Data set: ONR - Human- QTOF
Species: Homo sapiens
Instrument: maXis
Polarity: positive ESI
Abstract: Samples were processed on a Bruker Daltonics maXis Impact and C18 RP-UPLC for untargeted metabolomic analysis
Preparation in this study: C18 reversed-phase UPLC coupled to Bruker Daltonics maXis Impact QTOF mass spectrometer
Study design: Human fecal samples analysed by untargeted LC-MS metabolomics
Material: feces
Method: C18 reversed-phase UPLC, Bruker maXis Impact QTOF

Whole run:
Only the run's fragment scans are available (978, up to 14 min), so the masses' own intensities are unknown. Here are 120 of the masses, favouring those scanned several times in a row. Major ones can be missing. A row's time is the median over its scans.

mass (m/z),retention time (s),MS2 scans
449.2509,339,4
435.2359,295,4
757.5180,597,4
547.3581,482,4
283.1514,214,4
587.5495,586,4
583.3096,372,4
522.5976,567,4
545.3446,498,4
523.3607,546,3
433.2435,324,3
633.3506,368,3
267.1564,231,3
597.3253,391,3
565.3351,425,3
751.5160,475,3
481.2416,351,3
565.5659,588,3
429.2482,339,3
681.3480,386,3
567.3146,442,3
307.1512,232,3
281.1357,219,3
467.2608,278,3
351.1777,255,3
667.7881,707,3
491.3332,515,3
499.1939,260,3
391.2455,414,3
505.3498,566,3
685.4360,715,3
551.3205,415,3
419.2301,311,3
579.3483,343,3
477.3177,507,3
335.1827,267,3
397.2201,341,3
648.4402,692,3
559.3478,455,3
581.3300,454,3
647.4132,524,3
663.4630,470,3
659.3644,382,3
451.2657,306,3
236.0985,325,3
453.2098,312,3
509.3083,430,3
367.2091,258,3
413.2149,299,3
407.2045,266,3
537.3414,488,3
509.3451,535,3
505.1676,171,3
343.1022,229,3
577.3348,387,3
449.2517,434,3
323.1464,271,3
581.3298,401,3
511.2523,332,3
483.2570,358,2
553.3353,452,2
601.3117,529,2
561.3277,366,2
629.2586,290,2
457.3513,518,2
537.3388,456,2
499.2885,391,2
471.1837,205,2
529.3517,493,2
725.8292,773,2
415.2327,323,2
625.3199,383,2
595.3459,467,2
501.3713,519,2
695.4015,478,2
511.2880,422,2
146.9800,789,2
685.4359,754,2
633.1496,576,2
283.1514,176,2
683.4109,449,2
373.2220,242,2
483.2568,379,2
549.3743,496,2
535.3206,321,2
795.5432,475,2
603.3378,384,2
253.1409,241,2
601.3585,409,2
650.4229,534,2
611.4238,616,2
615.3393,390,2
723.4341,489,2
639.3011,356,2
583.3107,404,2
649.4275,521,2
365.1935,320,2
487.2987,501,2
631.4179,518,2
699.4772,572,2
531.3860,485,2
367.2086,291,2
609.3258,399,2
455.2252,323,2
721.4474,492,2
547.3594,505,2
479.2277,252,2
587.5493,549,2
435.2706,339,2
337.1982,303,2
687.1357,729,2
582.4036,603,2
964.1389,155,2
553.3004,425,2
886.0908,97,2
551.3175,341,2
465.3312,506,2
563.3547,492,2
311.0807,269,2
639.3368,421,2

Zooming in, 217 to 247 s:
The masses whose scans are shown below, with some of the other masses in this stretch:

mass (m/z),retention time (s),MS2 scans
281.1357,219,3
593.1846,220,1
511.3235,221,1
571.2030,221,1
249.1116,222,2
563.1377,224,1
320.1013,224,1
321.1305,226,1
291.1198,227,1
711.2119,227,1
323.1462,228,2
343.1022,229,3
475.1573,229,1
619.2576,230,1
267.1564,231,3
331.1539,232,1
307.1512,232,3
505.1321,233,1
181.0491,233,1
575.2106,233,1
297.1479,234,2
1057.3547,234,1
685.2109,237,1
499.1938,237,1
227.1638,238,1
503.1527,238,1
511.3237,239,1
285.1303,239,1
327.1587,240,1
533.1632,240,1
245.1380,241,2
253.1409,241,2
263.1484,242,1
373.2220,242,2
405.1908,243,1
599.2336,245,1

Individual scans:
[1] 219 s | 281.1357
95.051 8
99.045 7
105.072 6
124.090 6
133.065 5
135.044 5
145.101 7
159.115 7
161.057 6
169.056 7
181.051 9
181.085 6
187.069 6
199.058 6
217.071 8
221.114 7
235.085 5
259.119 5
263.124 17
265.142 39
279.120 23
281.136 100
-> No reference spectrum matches. Formula: undetermined. Mass differences fit H2O to 263.124, C2H4O2 to 221.114. By mass alone: 145.101 C11H13+, 99.045 C5H7O2+.

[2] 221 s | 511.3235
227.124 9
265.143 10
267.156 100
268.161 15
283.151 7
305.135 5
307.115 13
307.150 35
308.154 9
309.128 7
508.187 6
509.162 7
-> The ion is C26H48NaO8+. This scan alone may not settle the call.
Assigned peaks: 307.150 C15H24NaO5+; 283.151 C13H24NaO5+; 267.156 C13H24NaO4+; 227.124 C10H20NaO4+

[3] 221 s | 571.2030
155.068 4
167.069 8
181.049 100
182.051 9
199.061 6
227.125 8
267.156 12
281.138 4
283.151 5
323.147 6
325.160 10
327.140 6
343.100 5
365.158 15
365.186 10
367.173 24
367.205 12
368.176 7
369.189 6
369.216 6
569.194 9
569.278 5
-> Ion formula probably C26H35O14+.
Assigned peaks: 369.189 C19H29O7+; 367.173 C19H27O7+; 365.158 C19H25O7+; 343.100 C15H19O9+; 327.140 C23H19O2+; 325.160 C24H21O+; 323.147 C17H23O6+; 281.138 C15H21O5+; 199.061 C9H11O5+; 181.049 C9H9O4+

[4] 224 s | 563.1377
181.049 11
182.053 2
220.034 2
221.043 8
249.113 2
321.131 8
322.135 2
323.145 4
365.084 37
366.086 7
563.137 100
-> Tentatively COc1cc(C(=O)OCC2OC(Oc3c(OC)cc(C(=O)O)cc3OC)C(O)C(O)C2O)cc(OC)c1O or a related isomer (C24H28O14, [M+Na]+). Likely class: Tannins.
Candidates for C24H28O14 [M+Na]+, with the chance of each: COc1cc(C(=O)OCC2OC(Oc3c(OC)cc(C(=O)O)cc3OC)C(O)C(O)C2O)cc(OC)c1O, p=0.34; COc1cc(C(=O)OCC2OC(OC(=O)c3cc(OC)c(O)c(OC)c3)C(O)C(O)C2O)cc(OC)c1O, p=0.14; something else, p=0.52
Assigned peaks: 563.137 precursor; 249.113 C14H17O4+; 181.049 C9H9O4+

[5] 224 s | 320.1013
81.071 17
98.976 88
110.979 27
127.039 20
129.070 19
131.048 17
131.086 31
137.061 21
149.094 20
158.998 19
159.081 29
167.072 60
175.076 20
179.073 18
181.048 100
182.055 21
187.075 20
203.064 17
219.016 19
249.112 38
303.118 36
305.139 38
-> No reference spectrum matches. Formula: undetermined. By mass alone: 131.086 C10H11+, 129.070 C10H9+, 81.071 C6H9+.

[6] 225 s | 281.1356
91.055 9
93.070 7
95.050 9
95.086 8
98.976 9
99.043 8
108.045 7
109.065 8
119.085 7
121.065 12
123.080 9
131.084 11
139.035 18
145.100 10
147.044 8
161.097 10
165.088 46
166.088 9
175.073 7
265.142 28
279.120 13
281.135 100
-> Ion formula probably C10H21N2O7+. This spectrum alone may not be enough to confirm it.

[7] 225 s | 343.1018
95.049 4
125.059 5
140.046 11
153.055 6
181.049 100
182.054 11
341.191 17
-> Tentatively COc1cc(C(=O)OCC2OC(O)C(O)C(O)C2O)cc(OC)c1O or a related isomer (C15H20O10, [M+H-H2O]+).
Candidates, with the chance of each: COc1cc(C(=O)OCC2OC(O)C(O)C(O)C2O)cc(OC)c1O as [M+H-H2O]+, p=0.43; Benzoic acid + 1O, 2MeO, O-Hex, COc1cc(C(=O)OC2OC(CO)C(O)C(O)C2O)cc(OC)c1O as [M+H-H2O]+, p=0.06; COc1cc(C(=O)OC2C(O)OC(CO)C(O)C2O)cc(OC)c1O as [M+H-H2O]+, p=0.05; COc1cc(C(=O)OC2C(O)C(O)OC(CO)C2O)cc(OC)c1O as [M+H-H2O]+ (in silico), p=0.05; COc1cc2cc(OC)c1OC1OC(COC2=O)C(O)C(O)C1O as [M+H]+, p=0.03; something else, p=0.38
Assigned peaks: 181.049 C9H9O4+; 153.055 C8H9O3+; 140.046 C7H8O3+•; 125.059 C7H9O2+; 95.049 C6H7O+

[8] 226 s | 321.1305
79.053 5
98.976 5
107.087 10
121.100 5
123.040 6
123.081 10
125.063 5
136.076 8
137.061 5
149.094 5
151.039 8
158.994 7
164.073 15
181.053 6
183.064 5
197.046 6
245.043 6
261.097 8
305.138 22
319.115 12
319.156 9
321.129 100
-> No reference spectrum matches. Formula: undetermined. By mass alone: 123.081 C8H11O+, 107.087 C8H11+.

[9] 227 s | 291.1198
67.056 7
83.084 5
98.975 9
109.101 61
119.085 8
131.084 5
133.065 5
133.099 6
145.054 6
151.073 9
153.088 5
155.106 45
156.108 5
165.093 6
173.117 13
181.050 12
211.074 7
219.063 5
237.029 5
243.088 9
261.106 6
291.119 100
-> Ion formula probably C14H20NaO5+.
Assigned peaks: 291.119 precursor; 219.063 C10H12NaO4+ loss of C4H8O; 181.050 C9H9O4+; 173.117 C9H17O3+; 155.106 C9H15O2+; 153.088 C7H14NaO2+; 151.073 C7H12NaO2+; 133.065 C9H9O+; 119.085 C9H11+; 109.101 C8H13+; 83.084 C6H11+

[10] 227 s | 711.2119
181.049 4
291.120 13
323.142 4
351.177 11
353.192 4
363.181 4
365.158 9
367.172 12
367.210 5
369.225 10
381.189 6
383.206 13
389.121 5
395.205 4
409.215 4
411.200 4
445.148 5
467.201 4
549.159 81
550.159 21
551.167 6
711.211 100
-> C30H40NaO18+; most likely C30H40O18 as [M+Na]+. No structure assigned. Likely class: Tannins. This scan alone may not settle the call.
Candidates for C30H40O18 [M+Na]+, with the chance of each: COc1cc(C(=O)OCC2OC(Oc3c(OC)cc(CO)cc3OC)C(O)C(O)C2O)cc(OC)c1OC1OC(CO)C(O)C(O)C1O (in silico), p=0.12; COc1cc(OC2OC(COC(=O)c3cc(OC)c(OC4OC(CO)C(O)C(O)C4O)c(OC)c3)C(O)C(O)C2O)cc(OC)c1OC (in silico), p=0.05; something else, p=0.83
Assigned peaks: 711.211 precursor; 291.120 C14H20NaO5+; 181.049 C9H9O4+

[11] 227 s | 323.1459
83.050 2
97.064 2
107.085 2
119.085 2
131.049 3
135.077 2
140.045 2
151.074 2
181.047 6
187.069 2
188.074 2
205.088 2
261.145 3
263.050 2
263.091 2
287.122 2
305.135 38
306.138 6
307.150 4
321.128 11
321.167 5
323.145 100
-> Ion formula probably C15H24NaO6+. This scan alone may not settle the call.
Assigned peaks: 323.145 precursor; 305.135 C15H22NaO5+ loss of H2O; 263.091 C12H16NaO5+ loss of C3H8O; 261.145 C14H22NaO3+ loss of CH2O3; 181.047 C7H10NaO4+; 151.074 C7H12NaO2+; 135.077 C7H12NaO+; 131.049 C9H7O+; 119.085 C9H11+; 107.085 C8H11+; 97.064 C6H9O+; 83.050 C5H7O+

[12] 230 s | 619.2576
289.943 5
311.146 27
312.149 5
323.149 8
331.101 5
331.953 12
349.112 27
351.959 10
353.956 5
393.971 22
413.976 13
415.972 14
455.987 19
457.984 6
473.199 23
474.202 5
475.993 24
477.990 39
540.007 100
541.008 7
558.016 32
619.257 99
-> Ion formula probably C26H44NaO15+. Much of the strong signal is not assigned to this ion.

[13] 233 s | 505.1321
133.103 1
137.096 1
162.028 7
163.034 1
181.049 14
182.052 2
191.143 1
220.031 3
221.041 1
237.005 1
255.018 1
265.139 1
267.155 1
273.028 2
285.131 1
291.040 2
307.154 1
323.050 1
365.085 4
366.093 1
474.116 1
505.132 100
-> C22H26NaO12+; most likely C22H26O12 as [M+Na]+. No structure assigned. Likely class: Tannins.
Candidates for C22H26O12 [M+Na]+, with the chance of each: COc1cc(OC2OC(COC(=O)c3cc(OC)c(O)c(OC)c3)C(O)C(O)C2O)ccc1O, p=0.24; 4-Hydroxy-2-methoxyphenol 1-O-(6-O-syringoyl)glucoside, COc1cc(O)ccc1OC1OC(COC(=O)c2cc(OC)c(O)c(OC)c2)C(O)C(O)C1O, p=0.22; something else, p=0.54
Assigned peaks: 505.132 precursor; 307.154 C17H23O5+; 221.041 C9H10NaO5+; 191.143 C13H19O+; 181.049 C9H9O4+; 162.028 C7H7NaO3+•; 137.096 C9H13O+

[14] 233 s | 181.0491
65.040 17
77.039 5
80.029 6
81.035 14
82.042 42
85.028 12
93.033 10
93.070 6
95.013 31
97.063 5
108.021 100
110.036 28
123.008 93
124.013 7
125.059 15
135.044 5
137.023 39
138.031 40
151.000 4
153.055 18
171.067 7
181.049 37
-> The ion is C9H9O4+. Likely class: Benzene and substituted derivatives.
Assigned peaks: 181.049 precursor; 153.055 C8H9O3+ loss of CO; 138.031 C7H6O3+•; 137.023 C7H5O3+ loss of C2H4O; 135.044 C8H7O2+ loss of CH2O2; 125.059 C7H9O2+ loss of C2O2; 110.036 C6H6O2+•; 108.021 C6H4O2+•; 95.013 C5H3O2+ loss of C4H6O2; 93.070 C7H9+ loss of C2O4; 93.033 C6H5O+ loss of C3H4O3; 85.028 C4H5O2+ loss of C5H4O2; 77.039 C6H5+

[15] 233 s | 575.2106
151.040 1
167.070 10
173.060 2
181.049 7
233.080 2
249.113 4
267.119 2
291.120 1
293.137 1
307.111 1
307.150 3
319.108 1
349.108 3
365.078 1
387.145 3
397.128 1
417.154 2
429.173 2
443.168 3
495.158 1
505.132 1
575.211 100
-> C27H36NaO12+; most likely C27H36O12 as [M+Na]+. No structure assigned.
Assigned peaks: 575.211 precursor; 505.132 C22H26NaO12+ loss of C5H10; 443.168 C22H28NaO8+; 397.128 C20H22NaO7+; 387.145 C21H23O7+; 349.108 C12H22NaO10+; 267.119 C12H20NaO5+; 249.113 C14H17O4+; 181.049 C9H9O4+; 173.060 C11H9O2+; 167.070 C9H11O3+; 151.040 C8H7O3+

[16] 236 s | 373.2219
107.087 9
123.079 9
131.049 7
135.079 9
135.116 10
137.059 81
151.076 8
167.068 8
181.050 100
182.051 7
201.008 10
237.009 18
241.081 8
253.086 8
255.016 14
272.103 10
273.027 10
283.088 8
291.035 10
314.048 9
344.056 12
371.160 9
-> C19H33O7+; most likely C19H32O7 as [M+H]+. No structure assigned. Likely class: Fatty Acyls. This scan alone may not settle the call.
Candidates for C19H32O7 [M+H]+, with the chance of each: CC1=CC(=O)CC(C)(C)C1CCC(C)OC1OC(CO)C(O)C(O)C1O, p=0.10; something else, p=0.90
Assigned peaks: 181.050 C9H9O4+; 151.076 C9H11O2+; 137.059 C8H9O2+; 135.116 C10H15+; 135.079 C9H11O+; 131.049 C9H7O+; 107.087 C8H11+

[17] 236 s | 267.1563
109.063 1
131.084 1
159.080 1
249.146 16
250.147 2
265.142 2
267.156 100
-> The ion is C13H24NaO4+. May be an in-source fragment.
Assigned peaks: 267.156 precursor; 249.146 C13H22NaO3+ loss of H2O; 109.063 C5H10NaO+

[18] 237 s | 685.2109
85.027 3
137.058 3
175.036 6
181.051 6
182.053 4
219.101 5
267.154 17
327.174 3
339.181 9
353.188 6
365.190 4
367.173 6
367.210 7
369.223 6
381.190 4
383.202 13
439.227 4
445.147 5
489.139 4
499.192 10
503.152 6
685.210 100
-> Ion formula probably C32H38NaO15+.
Candidates for C32H38O15 [M+Na]+, with the chance of each: Neooleuropein, CC=C1C(OC2OC(CO)C(O)C(O)C2O)OC=C(C(=O)OCCc2ccc(O)c(O)c2)C1CC(=O)OCCc1ccc(O)c(O)c1, p=0.10; something else, p=0.90
Assigned peaks: 685.210 precursor; 499.192 C25H32NaO9+; 175.036 C8H8NaO3+; 137.058 C6H10NaO2+; 85.027 C4H5O2+

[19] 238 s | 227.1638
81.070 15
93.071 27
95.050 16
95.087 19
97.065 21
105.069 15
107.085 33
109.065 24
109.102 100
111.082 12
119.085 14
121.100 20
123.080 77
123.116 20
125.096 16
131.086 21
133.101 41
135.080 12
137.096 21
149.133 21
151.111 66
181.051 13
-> C13H23O3+; most likely C13H22O3 as [M+H]+. No structure assigned.
Candidates for C13H22O3 [M+H]+, with the chance of each: 6,6-dimethyl-2,5,10-undecanetrione, CC(=O)CCCC(C)(C)C(=O)CCC(C)=O, p=0.19; something else, p=0.81
Assigned peaks: 151.111 C10H15O+ loss of C3H8O2; 149.133 C11H17+ loss of C2H6O3; 137.096 C9H13O+ loss of C4H10O2; 133.101 C10H13+; 131.086 C10H11+; 123.116 C9H15+; 123.080 C8H11O+; 121.100 C9H13+; 119.085 C9H11+; 111.082 C7H11O+; 109.102 C8H13+; 109.065 C7H9O+; 107.085 C8H11+; 105.069 C8H9+; 97.065 C6H9O+; 95.087 C7H11+; 95.050 C6H7O+; 93.071 C7H9+; 81.070 C6H9+

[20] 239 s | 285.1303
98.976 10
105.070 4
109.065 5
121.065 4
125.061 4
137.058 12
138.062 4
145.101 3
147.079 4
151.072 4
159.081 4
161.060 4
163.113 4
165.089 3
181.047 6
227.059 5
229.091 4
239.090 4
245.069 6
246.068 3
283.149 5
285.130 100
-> Likely the lipid MG 9:1;O2 (C12H22O6, [M+Na]+). Another ion of the same compound would help confirm this.
Assigned peaks: 285.130 precursor; 239.090 C10H16NaO5+ loss of C2H6O; 181.047 C7H10NaO4+; 165.089 C8H14NaO2+; 163.113 C11H15O+; 161.060 C10H9O2+; 159.081 C11H11O+; 151.072 C7H12NaO2+; 147.079 C10H11O+; 145.101 C11H13+; 137.058 C6H10NaO2+; 125.061 C7H9O2+; 121.065 C8H9O+; 109.065 C7H9O+; 105.070 C8H9+

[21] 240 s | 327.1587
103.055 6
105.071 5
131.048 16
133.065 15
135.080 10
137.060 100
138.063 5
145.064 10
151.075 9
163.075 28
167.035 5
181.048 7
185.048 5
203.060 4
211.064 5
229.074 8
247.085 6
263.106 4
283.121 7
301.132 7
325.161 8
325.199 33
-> The ion is C20H23O4+.
Candidates, with the chance of each: Secoisolariciresinol, COc1cc(CC(CO)C(CO)Cc2ccc(O)c(OC)c2)ccc1O as [M+H-2H2O]+, p=0.18; CC=Cc1cc(OC)c2c(c1)C(C)C(c1ccc(O)c(OC)c1)O2 as [M+H]+, p=0.07; something else, p=0.75
Assigned peaks: 263.106 C18H15O2+; 181.048 C9H9O4+; 163.075 C10H11O2+; 151.075 C9H11O2+; 145.064 C10H9O+; 137.060 C8H9O2+; 135.080 C9H11O+; 133.065 C9H9O+; 131.048 C9H7O+; 105.071 C8H9+; 103.055 C8H7+

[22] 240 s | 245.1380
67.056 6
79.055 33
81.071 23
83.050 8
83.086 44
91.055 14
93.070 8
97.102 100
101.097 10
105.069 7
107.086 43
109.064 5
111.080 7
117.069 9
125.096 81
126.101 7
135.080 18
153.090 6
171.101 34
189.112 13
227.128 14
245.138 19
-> The ion is C12H21O5+.
Assigned peaks: 245.138 precursor; 227.128 C12H19O4+ loss of H2O; 189.112 C9H17O4+ loss of C3H4O; 171.101 C9H15O3+ loss of C3H6O2; 153.090 C9H13O2+ loss of C3H8O3; 135.080 C9H11O+; 117.069 C9H9+; 111.080 C7H11O+; 109.064 C7H9O+; 107.086 C8H11+; 105.069 C8H9+; 101.097 C6H13O+; 97.102 C7H13+; 93.070 C7H9+; 91.055 C7H7+; 83.086 C6H11+; 83.050 C5H7O+; 81.071 C6H9+; 79.055 C6H7+

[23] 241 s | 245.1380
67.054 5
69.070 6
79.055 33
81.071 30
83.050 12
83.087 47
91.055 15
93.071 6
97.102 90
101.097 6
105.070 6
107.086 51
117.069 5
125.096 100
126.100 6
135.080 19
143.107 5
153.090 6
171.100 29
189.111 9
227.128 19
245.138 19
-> The ion is C12H21O5+.
Assigned peaks: 245.138 precursor; 227.128 C12H19O4+ loss of H2O; 189.111 C9H17O4+ loss of C3H4O; 171.100 C9H15O3+ loss of C3H6O2; 153.090 C9H13O2+ loss of C3H8O3; 143.107 C8H15O2+; 135.080 C9H11O+; 117.069 C9H9+; 107.086 C8H11+; 105.070 C8H9+; 101.097 C6H13O+; 97.102 C7H13+; 93.071 C7H9+; 91.055 C7H7+; 83.087 C6H11+; 83.050 C5H7O+; 81.071 C6H9+; 79.055 C6H7+; 69.070 C5H9+; 67.054 C5H7+

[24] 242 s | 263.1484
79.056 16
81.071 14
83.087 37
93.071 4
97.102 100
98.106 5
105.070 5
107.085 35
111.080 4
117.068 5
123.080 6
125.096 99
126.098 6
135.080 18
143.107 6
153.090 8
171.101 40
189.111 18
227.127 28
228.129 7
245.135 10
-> Comes out with scan 20, and together they fit one molecule, C12H22O6, as [M+Na]+ there and [M+H]+ here. Tentative: MG 9:1;O2 (C12H22O6, [M+H]+). (monoacylglycerol).
Assigned peaks: 227.127 C12H19O4+ loss of 2 H2O; 189.111 C9H17O4+ loss of C3H6O2; 171.101 C9H15O3+ loss of C3H8O3; 153.090 C9H13O2+; 143.107 C8H15O2+; 135.080 C9H11O+; 111.080 C7H11O+; 107.085 C8H11+; 97.102 C7H13+; 93.071 C7H9+; 83.087 C6H11+; 81.071 C6H9+

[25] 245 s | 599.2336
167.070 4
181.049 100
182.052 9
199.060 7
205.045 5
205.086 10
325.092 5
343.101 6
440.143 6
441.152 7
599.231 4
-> C28H39O14+; most likely C28H38O14 as [M+H]+. No structure assigned.
Assigned peaks: 599.231 precursor; 343.101 C15H19O9+; 325.092 C15H17O8+; 205.086 C12H13O3+; 199.060 C9H11O5+; 181.049 C9H9O4+; 167.070 C9H11O3+

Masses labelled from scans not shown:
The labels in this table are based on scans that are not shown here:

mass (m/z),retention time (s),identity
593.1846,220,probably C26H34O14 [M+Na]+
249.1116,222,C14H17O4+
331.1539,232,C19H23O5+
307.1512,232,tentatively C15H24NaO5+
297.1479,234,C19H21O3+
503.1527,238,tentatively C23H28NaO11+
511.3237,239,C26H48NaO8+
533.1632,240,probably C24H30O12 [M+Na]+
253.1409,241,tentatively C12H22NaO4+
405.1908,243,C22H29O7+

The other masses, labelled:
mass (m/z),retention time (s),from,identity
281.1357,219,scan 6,tentatively C10H21N2O7+
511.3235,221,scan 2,probably C26H48NaO8+
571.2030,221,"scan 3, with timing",probably [M+H]+ of the molecule that gives 593.1846 (C26H34O14)
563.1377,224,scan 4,"tentatively COc1cc(C(=O)OCC2OC(Oc3c(OC)cc(C(=O)O)cc3OC)C(O)C(O)C2O)cc(OC)c1O or an isomer, C24H28O14 [M+Na]+"
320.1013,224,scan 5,unlabelled
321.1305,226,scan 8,unlabelled
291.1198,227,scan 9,tentatively C14H20NaO5+
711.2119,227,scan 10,probably C30H40O18 [M+Na]+
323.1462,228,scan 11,tentatively C15H24NaO6+
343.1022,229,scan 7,"tentatively COc1cc(C(=O)OCC2OC(O)C(O)C(O)C2O)cc(OC)c1O or an isomer, C15H20O10 [M+H-H2O]+"
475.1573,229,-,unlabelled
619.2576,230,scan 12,tentatively C26H44NaO15+ (the spectrum may be mixed)
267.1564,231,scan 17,C13H24NaO4+
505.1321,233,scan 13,probably C22H26O12 [M+Na]+
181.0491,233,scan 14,C9H9O4+
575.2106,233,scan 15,probably C27H36O12 [M+Na]+
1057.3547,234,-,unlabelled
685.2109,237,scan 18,tentatively C32H38NaO15+
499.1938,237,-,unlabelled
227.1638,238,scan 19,probably C13H22O3 [M+H]+
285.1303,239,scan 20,"likely MG 9:1;O2, C12H22O6 [M+Na]+"
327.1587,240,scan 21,C20H23O4+
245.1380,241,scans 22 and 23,C12H21O5+
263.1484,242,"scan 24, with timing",probably [M+H]+ of the molecule that gives 285.1303 (likely MG 9:1;O2)
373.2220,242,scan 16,probably C19H32O7 [M+H]+
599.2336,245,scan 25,probably C28H38O14 [M+H]+

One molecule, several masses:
- At 220 s, 2 masses probably come from one molecule, C26H34O14: 593.1846 [M+Na]+ and 571.2030 [M+H]+.
- At 239 s, 2 masses probably come from one molecule, likely MG 9:1;O2 (C12H22O6): 285.1303 [M+Na]+ and 263.1484 [M+H]+.